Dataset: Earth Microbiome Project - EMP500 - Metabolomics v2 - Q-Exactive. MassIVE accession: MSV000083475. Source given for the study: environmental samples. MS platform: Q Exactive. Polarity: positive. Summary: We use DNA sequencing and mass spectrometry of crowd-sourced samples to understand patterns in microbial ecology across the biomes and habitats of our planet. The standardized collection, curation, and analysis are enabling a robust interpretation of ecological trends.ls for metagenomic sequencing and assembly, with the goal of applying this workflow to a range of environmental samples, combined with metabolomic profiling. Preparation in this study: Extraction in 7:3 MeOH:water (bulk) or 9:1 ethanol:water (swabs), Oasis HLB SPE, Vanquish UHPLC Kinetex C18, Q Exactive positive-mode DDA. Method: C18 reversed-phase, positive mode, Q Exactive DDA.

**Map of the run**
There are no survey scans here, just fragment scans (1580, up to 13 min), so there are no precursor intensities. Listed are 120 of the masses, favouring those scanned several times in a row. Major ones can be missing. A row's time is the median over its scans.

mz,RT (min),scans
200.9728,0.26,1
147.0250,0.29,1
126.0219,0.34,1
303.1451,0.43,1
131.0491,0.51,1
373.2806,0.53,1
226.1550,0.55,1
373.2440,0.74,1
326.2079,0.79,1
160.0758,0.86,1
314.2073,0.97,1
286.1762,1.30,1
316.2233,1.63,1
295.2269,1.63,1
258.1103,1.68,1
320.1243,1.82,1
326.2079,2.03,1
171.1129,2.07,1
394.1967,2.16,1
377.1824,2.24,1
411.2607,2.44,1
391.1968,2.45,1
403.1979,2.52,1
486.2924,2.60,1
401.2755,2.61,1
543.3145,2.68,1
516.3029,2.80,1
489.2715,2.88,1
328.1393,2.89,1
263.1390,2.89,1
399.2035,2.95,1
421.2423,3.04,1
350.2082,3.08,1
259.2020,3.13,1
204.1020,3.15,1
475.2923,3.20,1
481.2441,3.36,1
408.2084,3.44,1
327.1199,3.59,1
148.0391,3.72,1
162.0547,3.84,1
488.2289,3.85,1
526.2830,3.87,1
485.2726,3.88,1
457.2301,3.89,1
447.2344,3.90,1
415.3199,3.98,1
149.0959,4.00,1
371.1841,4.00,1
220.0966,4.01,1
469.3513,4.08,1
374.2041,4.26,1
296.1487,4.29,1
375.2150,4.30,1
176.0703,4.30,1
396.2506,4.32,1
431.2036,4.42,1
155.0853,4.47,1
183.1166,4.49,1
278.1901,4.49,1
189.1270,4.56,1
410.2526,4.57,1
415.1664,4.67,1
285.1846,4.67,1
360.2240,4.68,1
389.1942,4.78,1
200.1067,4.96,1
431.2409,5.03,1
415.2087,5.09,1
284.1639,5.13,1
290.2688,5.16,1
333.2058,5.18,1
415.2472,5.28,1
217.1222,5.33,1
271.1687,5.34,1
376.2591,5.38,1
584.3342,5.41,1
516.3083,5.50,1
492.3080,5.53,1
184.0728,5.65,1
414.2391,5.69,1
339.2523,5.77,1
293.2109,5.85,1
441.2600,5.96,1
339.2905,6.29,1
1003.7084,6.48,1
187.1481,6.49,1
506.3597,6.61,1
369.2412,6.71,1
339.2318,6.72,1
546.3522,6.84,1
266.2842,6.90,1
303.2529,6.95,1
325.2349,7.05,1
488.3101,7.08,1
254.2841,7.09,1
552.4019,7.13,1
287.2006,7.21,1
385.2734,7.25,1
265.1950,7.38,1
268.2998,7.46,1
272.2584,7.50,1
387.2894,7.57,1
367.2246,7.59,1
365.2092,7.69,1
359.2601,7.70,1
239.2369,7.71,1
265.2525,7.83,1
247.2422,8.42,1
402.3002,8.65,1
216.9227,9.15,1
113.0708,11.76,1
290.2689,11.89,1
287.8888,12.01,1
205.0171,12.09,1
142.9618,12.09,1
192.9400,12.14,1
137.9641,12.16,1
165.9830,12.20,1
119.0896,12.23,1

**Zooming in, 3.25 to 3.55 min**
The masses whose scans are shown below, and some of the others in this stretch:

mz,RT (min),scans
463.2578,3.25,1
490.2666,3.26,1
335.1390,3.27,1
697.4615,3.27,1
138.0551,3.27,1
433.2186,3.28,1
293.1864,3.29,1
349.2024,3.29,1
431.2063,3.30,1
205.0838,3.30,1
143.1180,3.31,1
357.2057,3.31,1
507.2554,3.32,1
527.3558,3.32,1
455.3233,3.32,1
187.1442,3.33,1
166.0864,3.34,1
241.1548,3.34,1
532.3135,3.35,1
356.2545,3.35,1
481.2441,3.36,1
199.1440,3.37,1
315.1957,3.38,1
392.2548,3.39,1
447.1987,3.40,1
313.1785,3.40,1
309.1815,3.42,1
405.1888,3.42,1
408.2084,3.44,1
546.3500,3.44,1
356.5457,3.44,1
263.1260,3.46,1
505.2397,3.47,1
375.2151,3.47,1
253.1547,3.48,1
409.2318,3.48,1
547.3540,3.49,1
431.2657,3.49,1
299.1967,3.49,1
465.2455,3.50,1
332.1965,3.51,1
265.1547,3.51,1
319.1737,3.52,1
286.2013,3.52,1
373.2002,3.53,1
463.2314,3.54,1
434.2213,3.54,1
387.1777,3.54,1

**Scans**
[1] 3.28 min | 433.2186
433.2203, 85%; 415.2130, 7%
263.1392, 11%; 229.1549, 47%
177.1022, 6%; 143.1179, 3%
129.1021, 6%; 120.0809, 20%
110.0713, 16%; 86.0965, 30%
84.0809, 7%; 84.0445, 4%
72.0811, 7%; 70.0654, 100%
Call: Low-mass fragments fit 129.1021 C6H13N2O+, 120.0809 C8H10N+, 110.0713 C5H8N3+, 86.0965 C5H12N+, 84.0809 C5H10N+, 72.0811 C4H10N+, 70.0654 C4H8N+. Possible markers: 120.0809 (phenylalanine immonium), 110.0713 (histidine immonium), 86.0965 (leucine or isoleucine immonium).

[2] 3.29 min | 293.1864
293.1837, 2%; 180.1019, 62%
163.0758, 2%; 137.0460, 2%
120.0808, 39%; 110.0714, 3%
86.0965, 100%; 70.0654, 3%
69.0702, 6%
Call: Tentatively COC(=O)C(Cc1ccccc1)NC(=O)C(N)CC(C)C or a related isomer (C16H24N2O3, [M+H]+). Likely class: Carboxylic acids and derivatives.
Peak formulas, by exact mass:
  293.1837 = C16H25N2O3+ precursor
  180.1019 = C10H14NO2+
  120.0808 = C8H10N+
  86.0965 = C5H12N+
  69.0702 = C5H9+

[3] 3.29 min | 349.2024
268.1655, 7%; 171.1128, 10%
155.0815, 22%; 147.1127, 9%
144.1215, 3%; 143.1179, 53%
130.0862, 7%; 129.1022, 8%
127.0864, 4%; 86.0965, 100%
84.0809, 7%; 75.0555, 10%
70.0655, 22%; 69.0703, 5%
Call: Low-mass fragments fit 147.1127 C6H15N2O2+, 143.1179 C7H15N2O+, 130.0862 C6H12NO2+, 129.1022 C6H13N2O+, 86.0965 C5H12N+, 84.0809 C5H10N+, 75.0555 C2H7N2O+, 70.0655 C4H8N+, 69.0703 C5H9+. Possible markers: 86.0965 (leucine or isoleucine immonium), 70.0655 (proline immonium).

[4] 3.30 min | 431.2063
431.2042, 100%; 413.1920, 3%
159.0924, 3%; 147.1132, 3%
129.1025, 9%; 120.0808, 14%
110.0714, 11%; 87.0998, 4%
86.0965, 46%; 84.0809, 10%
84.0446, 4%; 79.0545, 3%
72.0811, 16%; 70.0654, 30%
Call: Low-mass fragments fit 147.1132 C6H15N2O2+, 129.1025 C6H13N2O+, 120.0808 C8H10N+, 110.0714 C5H8N3+, 86.0965 C5H12N+, 84.0809 C5H10N+, 84.0446 C4H6NO+, 79.0545 C6H7+, 72.0811 C4H10N+, 70.0654 C4H8N+. Possible markers: 120.0808 (phenylalanine immonium), 110.0714 (histidine immonium), 86.0965 (leucine or isoleucine immonium).

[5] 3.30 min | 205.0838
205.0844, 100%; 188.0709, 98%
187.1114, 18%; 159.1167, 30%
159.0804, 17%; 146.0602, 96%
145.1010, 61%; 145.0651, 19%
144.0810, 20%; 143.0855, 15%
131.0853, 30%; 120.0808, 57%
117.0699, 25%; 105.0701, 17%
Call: Low-mass fragments fit 145.1010 C11H13+, 131.0853 C10H11+, 105.0701 C8H9+.

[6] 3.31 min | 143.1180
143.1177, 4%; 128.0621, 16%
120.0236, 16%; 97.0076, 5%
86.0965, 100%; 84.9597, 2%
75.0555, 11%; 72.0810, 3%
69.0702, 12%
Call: C7H15N2O+; most likely C7H14N2O as [M+H]+. No structure assigned. Likely class: Carboxylic acids and derivatives.
Peak formulas, by exact mass:
  143.1177 = C7H15N2O+ precursor
  86.0965 = C5H12N+
  75.0555 = C2H7N2O+
  69.0702 = C5H9+

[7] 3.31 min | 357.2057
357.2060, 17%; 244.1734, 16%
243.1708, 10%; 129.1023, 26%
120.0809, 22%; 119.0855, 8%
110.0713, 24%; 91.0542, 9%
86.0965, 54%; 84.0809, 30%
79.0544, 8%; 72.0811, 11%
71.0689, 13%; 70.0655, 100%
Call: Low-mass fragments fit 129.1023 C6H13N2O+, 120.0809 C8H10N+, 119.0855 C9H11+, 110.0713 C5H8N3+, 91.0542 C7H7+, 86.0965 C5H12N+, 84.0809 C5H10N+, 79.0544 C6H7+, 72.0811 C4H10N+, 70.0655 C4H8N+. Possible markers: 120.0809 (phenylalanine immonium), 110.0713 (histidine immonium), 86.0965 (leucine or isoleucine immonium).

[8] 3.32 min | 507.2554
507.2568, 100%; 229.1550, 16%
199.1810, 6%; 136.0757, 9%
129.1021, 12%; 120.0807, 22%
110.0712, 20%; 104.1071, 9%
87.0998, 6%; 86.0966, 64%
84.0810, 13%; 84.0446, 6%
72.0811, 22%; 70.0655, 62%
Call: Low-mass fragments fit 136.0757 C8H10NO+, 129.1021 C6H13N2O+, 120.0807 C8H10N+, 110.0712 C5H8N3+, 104.1071 C5H14NO+, 86.0966 C5H12N+, 84.0810 C5H10N+, 84.0446 C4H6NO+, 72.0811 C4H10N+, 70.0655 C4H8N+. Possible markers: 120.0807 (phenylalanine immonium), 110.0712 (histidine immonium), 86.0966 (leucine or isoleucine immonium).

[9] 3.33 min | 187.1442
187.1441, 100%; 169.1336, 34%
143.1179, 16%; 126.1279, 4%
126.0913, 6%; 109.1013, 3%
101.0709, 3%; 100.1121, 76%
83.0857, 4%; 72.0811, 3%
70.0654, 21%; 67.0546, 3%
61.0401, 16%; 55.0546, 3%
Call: C9H19N2O2+; most likely C9H18N2O2 as [M+H]+. No structure assigned.
Peak formulas, by exact mass:
  187.1441 = C9H19N2O2+ precursor
  169.1336 = C9H17N2O+
  143.1179 = C7H15N2O+
  126.1279 = C8H16N+
  126.0913 = C7H12NO+
  109.1013 = C8H13+
  101.0709 = C4H9N2O+
  100.1121 = C6H14N+
  83.0857 = C6H11+
  72.0811 = C4H10N+
  70.0654 = C4H8N+

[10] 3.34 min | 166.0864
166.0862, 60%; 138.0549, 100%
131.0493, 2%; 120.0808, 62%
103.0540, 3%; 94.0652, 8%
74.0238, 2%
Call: [M+H]+ of C9H11NO2; best candidate, uncertain: benzocaine, CCOC(=O)c1ccc(N)cc1.
Structure candidates for C9H11NO2 [M+H]+, most likely first:
  benzocaine, CCOC(=O)c1ccc(N)cc1, p=0.51
  Ethyl 3-aminobenzoate, CCOC(=O)c1cccc(N)c1, p=0.10
  none of these, p=0.39
Peak formulas, by exact mass:
  166.0862 = C9H12NO2+ precursor
  138.0549 = C7H8NO2+
  120.0808 = C8H10N+
  94.0652 = C6H8N+

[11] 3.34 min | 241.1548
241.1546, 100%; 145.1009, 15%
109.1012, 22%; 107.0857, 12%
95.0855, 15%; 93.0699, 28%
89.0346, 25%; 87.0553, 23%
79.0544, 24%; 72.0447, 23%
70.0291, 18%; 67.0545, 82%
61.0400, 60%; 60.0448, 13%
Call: Tentative composition C12H21N2O3+.
Peak formulas, by exact mass:
  241.1546 = C12H21N2O3+ precursor
  145.1009 = C11H13+
  109.1012 = C8H13+
  107.0857 = C8H11+
  95.0855 = C7H11+
  93.0699 = C7H9+
  89.0346 = C2H5N2O2+
  87.0553 = C3H7N2O+
  79.0544 = C6H7+
  72.0447 = C3H6NO+
  70.0291 = C3H4NO+
  67.0545 = C5H7+
  60.0448 = C2H6NO+

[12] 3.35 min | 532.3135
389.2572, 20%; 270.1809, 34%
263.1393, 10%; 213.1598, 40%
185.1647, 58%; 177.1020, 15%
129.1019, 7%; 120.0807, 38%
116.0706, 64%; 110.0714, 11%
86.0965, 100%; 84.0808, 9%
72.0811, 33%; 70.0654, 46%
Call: C27H42N5O6+; most likely C27H41N5O6 as [M+H]+. No structure assigned.
Structure candidates for C27H41N5O6 [M+H]+, most likely first:
  CCCC(NC(=O)CNC(=O)C(N)Cc1ccccc1)C(=O)NC(C(=O)N1CCCC1C(=O)O)C(C)CC (in silico), p=0.11
  none of these, p=0.89
Peak formulas, by exact mass:
  270.1809 = C13H24N3O3+
  263.1393 = C14H19N2O3+
  213.1598 = C11H21N2O2+
  185.1647 = C10H21N2O+
  177.1020 = C10H13N2O+
  129.1019 = C6H13N2O+
  120.0807 = C8H10N+
  116.0706 = C5H10NO2+
  110.0714 = C5H8N3+
  86.0965 = C5H12N+
  84.0808 = C5H10N+
  72.0811 = C4H10N+
  70.0654 = C4H8N+

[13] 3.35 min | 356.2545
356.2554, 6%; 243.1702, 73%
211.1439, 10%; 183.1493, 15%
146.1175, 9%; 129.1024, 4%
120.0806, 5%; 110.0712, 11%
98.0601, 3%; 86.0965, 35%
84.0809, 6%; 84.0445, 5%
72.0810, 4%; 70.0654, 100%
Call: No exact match. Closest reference: diprotin A, CCC(C)C(N)C(=O)N1CCCC1C(=O)NC(C(=O)O)C(C)CC ([M+H]+ 342.2387), shifted by +14.0157 (+CH2). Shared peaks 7, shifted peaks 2. That gives C18H33N3O4 ([M+H]+). Most simply one more CH2 (methylated form or homolog), position undetermined. Treat the relationship as a lead only.
Peak formulas, by exact mass:
  356.2554 = C18H34N3O4+ precursor
  243.1702 = C12H23N2O3+
  211.1439 = C11H19N2O2+
  183.1493 = C10H19N2O+
  146.1175 = C7H16NO2+
  98.0601 = C5H8NO+
  86.0965 = C5H12N+
  84.0809 = C5H10N+
  70.0654 = C4H8N+

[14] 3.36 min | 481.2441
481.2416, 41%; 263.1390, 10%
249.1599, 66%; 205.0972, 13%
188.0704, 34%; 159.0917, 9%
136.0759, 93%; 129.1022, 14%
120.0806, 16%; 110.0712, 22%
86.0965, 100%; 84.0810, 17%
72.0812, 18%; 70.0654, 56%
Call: C26H33N4O5+; most likely C26H32N4O5 as [M+H]+. No structure assigned. Likely class: Polypeptides.
Structure candidates for C26H32N4O5 [M+H]+, most likely first:
  CCC(C)C(NC(=O)C(N)Cc1ccc(O)cc1)C(=O)NC(Cc1c[nH]c2ccccc12)C(=O)O, p=0.49
  CC(C)CC(NC(=O)C(N)Cc1ccc(O)cc1)C(=O)NC(Cc1c[nH]c2ccccc12)C(=O)O, p=0.06
  none of these, p=0.45
Peak formulas, by exact mass:
  481.2416 = C26H33N4O5+ precursor
  263.1390 = C14H19N2O3+
  249.1599 = C14H21N2O2+
  205.0972 = C11H13N2O2+
  188.0704 = C11H10NO2+
  159.0917 = C10H11N2+
  136.0759 = C8H10NO+
  129.1022 = C6H13N2O+
  120.0806 = C8H10N+
  110.0712 = C5H8N3+
  86.0965 = C5H12N+
  84.0810 = C5H10N+
  72.0812 = C4H10N+
  70.0654 = C4H8N+

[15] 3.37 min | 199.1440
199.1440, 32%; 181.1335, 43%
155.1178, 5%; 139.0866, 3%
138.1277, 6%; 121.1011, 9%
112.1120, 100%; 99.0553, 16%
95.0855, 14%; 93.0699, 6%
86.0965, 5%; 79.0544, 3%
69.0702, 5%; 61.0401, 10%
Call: The ion is C10H19N2O2+.
Peak formulas, by exact mass:
  199.1440 = C10H19N2O2+ precursor
  181.1335 = C10H17N2O+
  155.1178 = C8H15N2O+
  138.1277 = C9H16N+
  121.1011 = C9H13+
  112.1120 = C7H14N+
  99.0553 = C4H7N2O+
  95.0855 = C7H11+
  93.0699 = C7H9+
  86.0965 = C5H12N+
  69.0702 = C5H9+

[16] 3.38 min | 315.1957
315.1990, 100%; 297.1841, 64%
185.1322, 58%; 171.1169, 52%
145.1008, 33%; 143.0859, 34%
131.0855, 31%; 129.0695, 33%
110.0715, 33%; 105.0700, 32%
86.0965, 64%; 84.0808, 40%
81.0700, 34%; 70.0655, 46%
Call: Mass differences fit H2O to 297.1841. Low-mass fragments fit 171.1169 C13H15+, 145.1008 C11H13+, 143.0859 C11H11+, 131.0855 C10H11+, 129.0695 C10H9+, 110.0715 C5H8N3+, 105.0700 C8H9+, 86.0965 C5H12N+, 84.0808 C5H10N+, 81.0700 C6H9+, 70.0655 C4H8N+. Possible markers: 110.0715 (histidine immonium), 86.0965 (leucine or isoleucine immonium), 84.0808 (lysine or pipecolate immonium).

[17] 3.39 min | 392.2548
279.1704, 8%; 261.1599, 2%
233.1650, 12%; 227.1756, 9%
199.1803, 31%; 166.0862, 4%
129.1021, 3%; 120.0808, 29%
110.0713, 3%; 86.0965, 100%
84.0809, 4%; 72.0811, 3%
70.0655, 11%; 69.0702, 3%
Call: Tentatively Leu-Leu-Phe, CC(C)CC(N)C(=O)NC(CC(C)C)C(=O)NC(Cc1ccccc1)C(=O)O or a related isomer (C21H33N3O4, [M+H]+). Likely class: Polypeptides.
Structure candidates for C21H33N3O4 [M+H]+, most likely first:
  Leu-Leu-Phe, CC(C)CC(N)C(=O)NC(CC(C)C)C(=O)NC(Cc1ccccc1)C(=O)O, p=0.21
  Ile-Leu-Phe, CCC(C)C(N)C(=O)NC(CC(C)C)C(=O)NC(Cc1ccccc1)C(=O)O, p=0.05
  Leu-Ile-Phe, CCC(C)C(NC(=O)C(N)CC(C)C)C(=O)NC(Cc1ccccc1)C(=O)O, p=0.05
  Ile-Ile-Phe, CCC(C)C(N)C(=O)NC(C(=O)NC(Cc1ccccc1)C(=O)O)C(C)CC, p=0.04
  none of these, p=0.65
Peak formulas, by exact mass:
  279.1704 = C15H23N2O3+
  233.1650 = C14H21N2O+
  227.1756 = C12H23N2O2+
  199.1803 = C11H23N2O+
  120.0808 = C8H10N+
  86.0965 = C5H12N+
  84.0809 = C5H10N+
  70.0655 = C4H8N+

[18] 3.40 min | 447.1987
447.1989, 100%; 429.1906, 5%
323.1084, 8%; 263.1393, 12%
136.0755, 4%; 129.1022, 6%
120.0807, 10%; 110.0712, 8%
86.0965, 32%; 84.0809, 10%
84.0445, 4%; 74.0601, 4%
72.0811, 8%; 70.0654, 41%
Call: Tentative formulas, best first: C20H27N6O6+ 0.66. If right, neutral C20H26N6O6, [M+H]+. If C20H27N6O6+: assigned ions: 263.1393 C14H19N2O3+, 136.0755 C8H10NO+, 129.1022 C6H13N2O+, 120.0807 C8H10N+, 110.0712 C5H8N3+, 86.0965 C5H12N+, 84.0809 C5H10N+, 84.0445 C4H6NO+, 74.0601 C3H8NO+, 72.0811 C4H10N+, 70.0654 C4H8N+.

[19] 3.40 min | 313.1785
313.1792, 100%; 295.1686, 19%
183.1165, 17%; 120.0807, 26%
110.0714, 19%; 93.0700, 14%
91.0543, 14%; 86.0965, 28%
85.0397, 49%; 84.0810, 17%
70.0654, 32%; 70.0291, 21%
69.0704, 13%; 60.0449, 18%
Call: Mass differences fit H2O to 295.1686. Low-mass fragments fit 120.0807 C8H10N+, 110.0714 C5H8N3+, 93.0700 C7H9+, 91.0543 C7H7+, 86.0965 C5H12N+, 85.0397 C3H5N2O+, 84.0810 C5H10N+, 70.0654 C4H8N+, 70.0291 C3H4NO+, 69.0704 C5H9+, 60.0449 C2H6NO+. Possible markers: 120.0807 (phenylalanine immonium), 110.0714 (histidine immonium), 91.0543 (benzyl or tropylium).

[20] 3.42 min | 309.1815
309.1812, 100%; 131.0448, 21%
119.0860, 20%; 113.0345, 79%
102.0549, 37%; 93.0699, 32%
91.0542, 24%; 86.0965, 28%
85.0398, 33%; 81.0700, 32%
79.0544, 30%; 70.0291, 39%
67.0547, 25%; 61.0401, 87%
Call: Tentative composition C16H25N2O4+.
Peak formulas, by exact mass:
  309.1812 = C16H25N2O4+ precursor
  131.0448 = C4H7N2O3+
  119.0860 = C9H11+
  113.0345 = C4H5N2O2+
  102.0549 = C4H8NO2+
  93.0699 = C7H9+
  91.0542 = C7H7+
  86.0965 = C5H12N+
  85.0398 = C3H5N2O+
  81.0700 = C6H9+
  79.0544 = C6H7+
  70.0291 = C3H4NO+
  67.0547 = C5H7+

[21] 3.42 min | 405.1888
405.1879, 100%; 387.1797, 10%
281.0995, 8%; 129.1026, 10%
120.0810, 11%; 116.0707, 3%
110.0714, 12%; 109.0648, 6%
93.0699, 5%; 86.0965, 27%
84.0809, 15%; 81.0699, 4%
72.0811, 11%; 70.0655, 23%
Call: Low-mass fragments fit 129.1026 C6H13N2O+, 120.0810 C8H10N+, 116.0707 C5H10NO2+, 110.0714 C5H8N3+, 109.0648 C7H9O+, 93.0699 C7H9+, 86.0965 C5H12N+, 84.0809 C5H10N+, 81.0699 C6H9+, 72.0811 C4H10N+, 70.0655 C4H8N+. Possible markers: 120.0810 (phenylalanine immonium), 110.0714 (histidine immonium), 86.0965 (leucine or isoleucine immonium).

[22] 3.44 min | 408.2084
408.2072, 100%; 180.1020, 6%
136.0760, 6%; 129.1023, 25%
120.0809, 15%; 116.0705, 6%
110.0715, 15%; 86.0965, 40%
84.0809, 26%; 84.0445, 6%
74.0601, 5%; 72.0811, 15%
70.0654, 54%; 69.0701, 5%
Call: Low-mass fragments fit 136.0760 C8H10NO+, 129.1023 C6H13N2O+, 120.0809 C8H10N+, 116.0705 C5H10NO2+, 110.0715 C5H8N3+, 86.0965 C5H12N+, 84.0809 C5H10N+, 84.0445 C4H6NO+, 74.0601 C3H8NO+, 72.0811 C4H10N+, 70.0654 C4H8N+, 69.0701 C5H9+. Possible markers: 120.0809 (phenylalanine immonium), 110.0715 (histidine immonium), 84.0809 (lysine or pipecolate immonium). Tentative formulas, best first: C15H30N5O8+ 0.20.

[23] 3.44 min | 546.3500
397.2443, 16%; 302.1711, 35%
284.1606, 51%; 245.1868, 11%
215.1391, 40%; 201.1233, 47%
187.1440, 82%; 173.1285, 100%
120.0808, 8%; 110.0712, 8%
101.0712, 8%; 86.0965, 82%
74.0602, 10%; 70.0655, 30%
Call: C25H48N5O8+; most likely C25H47N5O8 as [M+H]+. No structure assigned. Likely class: Carboxylic acids and derivatives.
Peak formulas, by exact mass:
  397.2443 = C19H33N4O5+
  302.1711 = C13H24N3O5+
  284.1606 = C13H22N3O4+
  245.1868 = C12H25N2O3+
  215.1391 = C10H19N2O3+
  201.1233 = C9H17N2O3+
  187.1440 = C9H19N2O2+
  173.1285 = C8H17N2O2+
  120.0808 = C8H10N+
  110.0712 = C5H8N3+
  101.0712 = C4H9N2O+
  86.0965 = C5H12N+
  74.0602 = C3H8NO+
  70.0655 = C4H8N+

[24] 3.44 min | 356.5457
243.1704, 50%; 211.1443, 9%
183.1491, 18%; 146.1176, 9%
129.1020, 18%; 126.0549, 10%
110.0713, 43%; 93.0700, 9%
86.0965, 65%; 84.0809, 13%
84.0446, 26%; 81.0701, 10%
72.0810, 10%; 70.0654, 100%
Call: Low-mass fragments fit 146.1176 C7H16NO2+, 129.1020 C6H13N2O+, 126.0549 C6H8NO2+, 110.0713 C5H8N3+, 93.0700 C7H9+, 86.0965 C5H12N+, 84.0809 C5H10N+, 84.0446 C4H6NO+, 81.0701 C6H9+, 72.0810 C4H10N+, 70.0654 C4H8N+. Possible markers: 110.0713 (histidine immonium), 86.0965 (leucine or isoleucine immonium), 84.0446 (glutamate or glutamine fragment).

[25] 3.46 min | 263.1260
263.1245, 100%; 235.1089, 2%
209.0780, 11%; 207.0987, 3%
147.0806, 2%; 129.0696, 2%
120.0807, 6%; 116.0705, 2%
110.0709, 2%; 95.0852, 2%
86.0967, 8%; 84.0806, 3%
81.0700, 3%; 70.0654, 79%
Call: Low-mass fragments fit 120.0807 C8H10N+, 86.0967 C5H12N+, 70.0654 C4H8N+. Possible markers: 70.0654 (proline immonium).

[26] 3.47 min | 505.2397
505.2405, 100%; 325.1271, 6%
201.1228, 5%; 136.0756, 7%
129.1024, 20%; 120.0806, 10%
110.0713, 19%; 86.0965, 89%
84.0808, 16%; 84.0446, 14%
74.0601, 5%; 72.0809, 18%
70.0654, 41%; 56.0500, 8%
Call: Low-mass fragments fit 136.0756 C8H10NO+, 129.1024 C6H13N2O+, 120.0806 C8H10N+, 110.0713 C5H8N3+, 86.0965 C5H12N+, 84.0808 C5H10N+, 84.0446 C4H6NO+, 74.0601 C3H8NO+, 72.0809 C4H10N+, 70.0654 C4H8N+, 56.0500 C3H6N+. Possible markers: 110.0713 (histidine immonium), 86.0965 (leucine or isoleucine immonium), 84.0808 (lysine or pipecolate immonium).

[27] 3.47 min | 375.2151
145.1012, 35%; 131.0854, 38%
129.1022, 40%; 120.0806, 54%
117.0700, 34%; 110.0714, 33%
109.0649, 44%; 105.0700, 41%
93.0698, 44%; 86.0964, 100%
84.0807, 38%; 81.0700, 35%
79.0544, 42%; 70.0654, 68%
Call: Low-mass fragments fit 145.1012 C11H13+, 131.0854 C10H11+, 129.1022 C6H13N2O+, 120.0806 C8H10N+, 117.0700 C9H9+, 110.0714 C5H8N3+, 109.0649 C7H9O+, 105.0700 C8H9+, 93.0698 C7H9+, 86.0964 C5H12N+, 84.0807 C5H10N+, 81.0700 C6H9+, 79.0544 C6H7+, 70.0654 C4H8N+. Possible markers: 120.0806 (phenylalanine immonium), 110.0714 (histidine immonium), 86.0964 (leucine or isoleucine immonium). Tentative formulas, best first: C18H27N6O3+ 0.35.

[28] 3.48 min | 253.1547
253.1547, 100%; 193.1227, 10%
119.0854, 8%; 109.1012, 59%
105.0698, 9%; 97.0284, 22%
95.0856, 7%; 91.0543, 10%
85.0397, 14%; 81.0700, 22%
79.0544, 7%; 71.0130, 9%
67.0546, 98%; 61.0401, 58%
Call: Tentative composition C13H21N2O3+.
Peak formulas, by exact mass:
  253.1547 = C13H21N2O3+ precursor
  193.1227 = C12H17O2+
  119.0854 = C9H11+
  109.1012 = C8H13+
  105.0698 = C8H9+
  97.0284 = C5H5O2+
  95.0856 = C7H11+
  91.0543 = C7H7+
  85.0397 = C3H5N2O+
  81.0700 = C6H9+
  79.0544 = C6H7+
  71.0130 = C3H3O2+
  67.0546 = C5H7+

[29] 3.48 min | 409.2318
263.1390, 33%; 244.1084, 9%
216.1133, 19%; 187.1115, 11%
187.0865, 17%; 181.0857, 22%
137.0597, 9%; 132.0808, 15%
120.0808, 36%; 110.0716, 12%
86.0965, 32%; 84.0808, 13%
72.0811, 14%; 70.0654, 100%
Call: Low-mass fragments fit 132.0808 C9H10N+, 120.0808 C8H10N+, 110.0716 C5H8N3+, 86.0965 C5H12N+, 84.0808 C5H10N+, 72.0811 C4H10N+, 70.0654 C4H8N+. Possible markers: 120.0808 (phenylalanine immonium), 86.0965 (leucine or isoleucine immonium), 70.0654 (proline immonium). Tentative formulas, best first: C21H33N2O6+ 0.08.

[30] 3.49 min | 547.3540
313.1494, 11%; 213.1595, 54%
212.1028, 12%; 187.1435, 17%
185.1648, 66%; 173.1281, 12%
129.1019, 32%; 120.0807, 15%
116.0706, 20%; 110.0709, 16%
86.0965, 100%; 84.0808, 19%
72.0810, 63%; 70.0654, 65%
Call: C25H48N5O8+; most likely C25H47N5O8 as [M+H]+. No structure assigned. What was isolated is the M+1 isotope of that ion.

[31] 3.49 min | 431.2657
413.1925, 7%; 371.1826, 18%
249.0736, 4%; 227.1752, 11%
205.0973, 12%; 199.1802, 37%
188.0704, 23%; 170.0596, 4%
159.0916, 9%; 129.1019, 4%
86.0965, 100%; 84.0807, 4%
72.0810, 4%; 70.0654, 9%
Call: C23H35N4O4+; most likely C23H34N4O4 as [M+H]+. No structure assigned. Likely class: Polypeptides.
Structure candidates for C23H34N4O4 [M+H]+, most likely first:
  CC(C)CC(N)C(=O)NC(CC(C)C)C(=O)NC(Cc1c[nH]c2ccccc12)C(=O)O, p=0.17
  CCC(C)C(N)C(=O)NC(CC(C)C)C(=O)NC(Cc1c[nH]c2ccccc12)C(=O)O, p=0.12
  CCC(C)C(NC(=O)C(N)CC(C)C)C(=O)NC(Cc1c[nH]c2ccccc12)C(=O)O, p=0.10
  CCC(C)C(N)C(=O)NC(C(=O)NC(Cc1c[nH]c2ccccc12)C(=O)O)C(C)CC, p=0.08
  none of these, p=0.53
Peak formulas, by exact mass:
  371.1826 = C20H25N3O4+•
  227.1752 = C12H23N2O2+
  205.0973 = C11H13N2O2+
  199.1802 = C11H23N2O+
  188.0704 = C11H10NO2+
  159.0916 = C10H11N2+
  129.1019 = C6H13N2O+
  86.0965 = C5H12N+
  70.0654 = C4H8N+

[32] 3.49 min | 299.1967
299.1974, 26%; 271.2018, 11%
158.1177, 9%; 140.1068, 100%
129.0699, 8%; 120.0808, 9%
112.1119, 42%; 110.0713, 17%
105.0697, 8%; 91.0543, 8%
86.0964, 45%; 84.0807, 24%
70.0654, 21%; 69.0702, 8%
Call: The ion is C15H27N2O4+. Likely class: Carboxylic acids and derivatives.
Peak formulas, by exact mass:
  299.1974 = C15H27N2O4+ precursor
  271.2018 = C14H27N2O3+
  158.1177 = C8H16NO2+
  140.1068 = C8H14NO+
  129.0699 = C10H9+
  120.0808 = C8H10N+
  112.1119 = C7H14N+
  105.0697 = C8H9+
  91.0543 = C7H7+
  86.0964 = C5H12N+
  84.0807 = C5H10N+
  70.0654 = C4H8N+
  69.0702 = C5H9+

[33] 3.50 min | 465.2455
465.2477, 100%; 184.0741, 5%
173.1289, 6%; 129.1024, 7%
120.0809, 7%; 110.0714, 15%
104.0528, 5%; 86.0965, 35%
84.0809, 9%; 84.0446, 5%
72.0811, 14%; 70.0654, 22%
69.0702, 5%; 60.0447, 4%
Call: Tentative formulas, best first: C21H33N6O6+ 0.69. If right, neutral C21H32N6O6, [M+H]+. If C21H33N6O6+: assigned product ions: 173.1289 C8H17N2O2+, 129.1024 C6H13N2O+, 120.0809 C8H10N+, 110.0714 C5H8N3+, 86.0965 C5H12N+, 84.0809 C5H10N+, 84.0446 C4H6NO+, 72.0811 C4H10N+, 70.0654 C4H8N+, 69.0702 C5H9+, 60.0447 C2H6NO+.

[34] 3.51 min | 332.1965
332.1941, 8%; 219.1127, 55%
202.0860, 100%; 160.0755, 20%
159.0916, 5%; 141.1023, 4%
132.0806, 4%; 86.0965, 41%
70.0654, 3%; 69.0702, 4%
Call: Tentatively COC(=O)C(Cc1c[nH]c2ccccc12)NC(=O)C(N)CC(C)C or a related isomer (C18H25N3O3, [M+H]+). Likely class: Carboxylic acids and derivatives.
Peak formulas, by exact mass:
  332.1941 = C18H26N3O3+ precursor
  219.1127 = C12H15N2O2+
  202.0860 = C12H12NO2+
  160.0755 = C10H10NO+
  159.0916 = C10H11N2+
  86.0965 = C5H12N+

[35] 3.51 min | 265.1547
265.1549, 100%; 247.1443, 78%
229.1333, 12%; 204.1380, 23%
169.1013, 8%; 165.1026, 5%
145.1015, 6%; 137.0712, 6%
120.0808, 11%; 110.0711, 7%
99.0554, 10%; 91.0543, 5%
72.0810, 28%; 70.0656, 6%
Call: The ion is C14H21N2O3+.
Peak formulas, by exact mass:
  265.1549 = C14H21N2O3+ precursor
  247.1443 = C14H19N2O2+
  229.1333 = C14H17N2O+
  204.1380 = C13H18NO+
  169.1013 = C13H13+
  165.1026 = C9H13N2O+
  145.1015 = C11H13+
  137.0712 = C7H9N2O+
  120.0808 = C8H10N+
  99.0554 = C4H7N2O+
  91.0543 = C7H7+
  72.0810 = C4H10N+
  70.0656 = C4H8N+

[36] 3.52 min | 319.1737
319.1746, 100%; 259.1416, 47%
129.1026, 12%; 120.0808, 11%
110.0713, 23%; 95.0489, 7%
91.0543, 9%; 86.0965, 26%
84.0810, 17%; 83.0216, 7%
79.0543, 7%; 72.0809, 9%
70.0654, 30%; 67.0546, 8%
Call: Low-mass fragments fit 129.1026 C6H13N2O+, 120.0808 C8H10N+, 110.0713 C5H8N3+, 95.0489 C6H7O+, 91.0543 C7H7+, 86.0965 C5H12N+, 84.0810 C5H10N+, 79.0543 C6H7+, 72.0809 C4H10N+, 70.0654 C4H8N+, 67.0546 C5H7+. Possible markers: 120.0808 (phenylalanine immonium), 110.0713 (histidine immonium), 91.0543 (benzyl or tropylium).

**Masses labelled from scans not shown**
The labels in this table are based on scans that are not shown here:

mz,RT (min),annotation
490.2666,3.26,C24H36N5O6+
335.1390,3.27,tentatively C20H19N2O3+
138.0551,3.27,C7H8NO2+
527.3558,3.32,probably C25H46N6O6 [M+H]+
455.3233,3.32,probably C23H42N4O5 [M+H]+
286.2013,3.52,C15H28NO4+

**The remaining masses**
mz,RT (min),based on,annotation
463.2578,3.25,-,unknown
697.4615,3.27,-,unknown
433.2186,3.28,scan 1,unknown
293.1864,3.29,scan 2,"tentatively COC(=O)C(Cc1ccccc1)NC(=O)C(N)CC(C)C or an isomer, C16H24N2O3 [M+H]+"
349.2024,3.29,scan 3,unknown
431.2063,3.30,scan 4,unknown
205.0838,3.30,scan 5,unknown
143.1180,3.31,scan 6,probably C7H14N2O [M+H]+
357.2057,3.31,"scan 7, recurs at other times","unknown (perhaps background, or a peak's tail)"
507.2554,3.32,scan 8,unknown
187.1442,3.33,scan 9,probably C9H18N2O2 [M+H]+
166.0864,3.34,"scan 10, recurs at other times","tentatively benzocaine, C9H11NO2 [M+H]+ (perhaps background, or a peak's tail)"
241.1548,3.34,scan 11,tentatively C12H21N2O3+
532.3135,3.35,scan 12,probably C27H41N5O6 [M+H]+
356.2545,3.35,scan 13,probably C18H33N3O4 [M+H]+
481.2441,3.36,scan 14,probably C26H32N4O5 [M+H]+
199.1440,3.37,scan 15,C10H19N2O2+
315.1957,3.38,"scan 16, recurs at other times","unknown (perhaps background, or a peak's tail)"
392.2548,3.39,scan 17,"tentatively Leu-Leu-Phe or an isomer, C21H33N3O4 [M+H]+"
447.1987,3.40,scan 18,unknown
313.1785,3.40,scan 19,unknown
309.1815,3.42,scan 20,tentatively C16H25N2O4+
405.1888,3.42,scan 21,unknown
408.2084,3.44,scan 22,unknown
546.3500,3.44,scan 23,probably C25H47N5O8 [M+H]+
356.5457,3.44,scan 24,unknown
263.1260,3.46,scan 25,unknown
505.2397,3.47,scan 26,unknown
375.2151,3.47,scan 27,unknown
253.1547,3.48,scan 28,tentatively C13H21N2O3+
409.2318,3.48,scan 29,unknown
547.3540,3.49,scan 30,perhaps an isotope peak of C25H48N5O8+
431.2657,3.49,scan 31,probably C23H34N4O4 [M+H]+
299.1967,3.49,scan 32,C15H27N2O4+
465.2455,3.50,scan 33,unknown
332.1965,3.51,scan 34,"tentatively COC(=O)C(Cc1c[nH]c2ccccc12)NC(=O)C(N)CC(C)C or an isomer, C18H25N3O3 [M+H]+"
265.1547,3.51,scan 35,C14H21N2O3+
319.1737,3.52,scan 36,unknown
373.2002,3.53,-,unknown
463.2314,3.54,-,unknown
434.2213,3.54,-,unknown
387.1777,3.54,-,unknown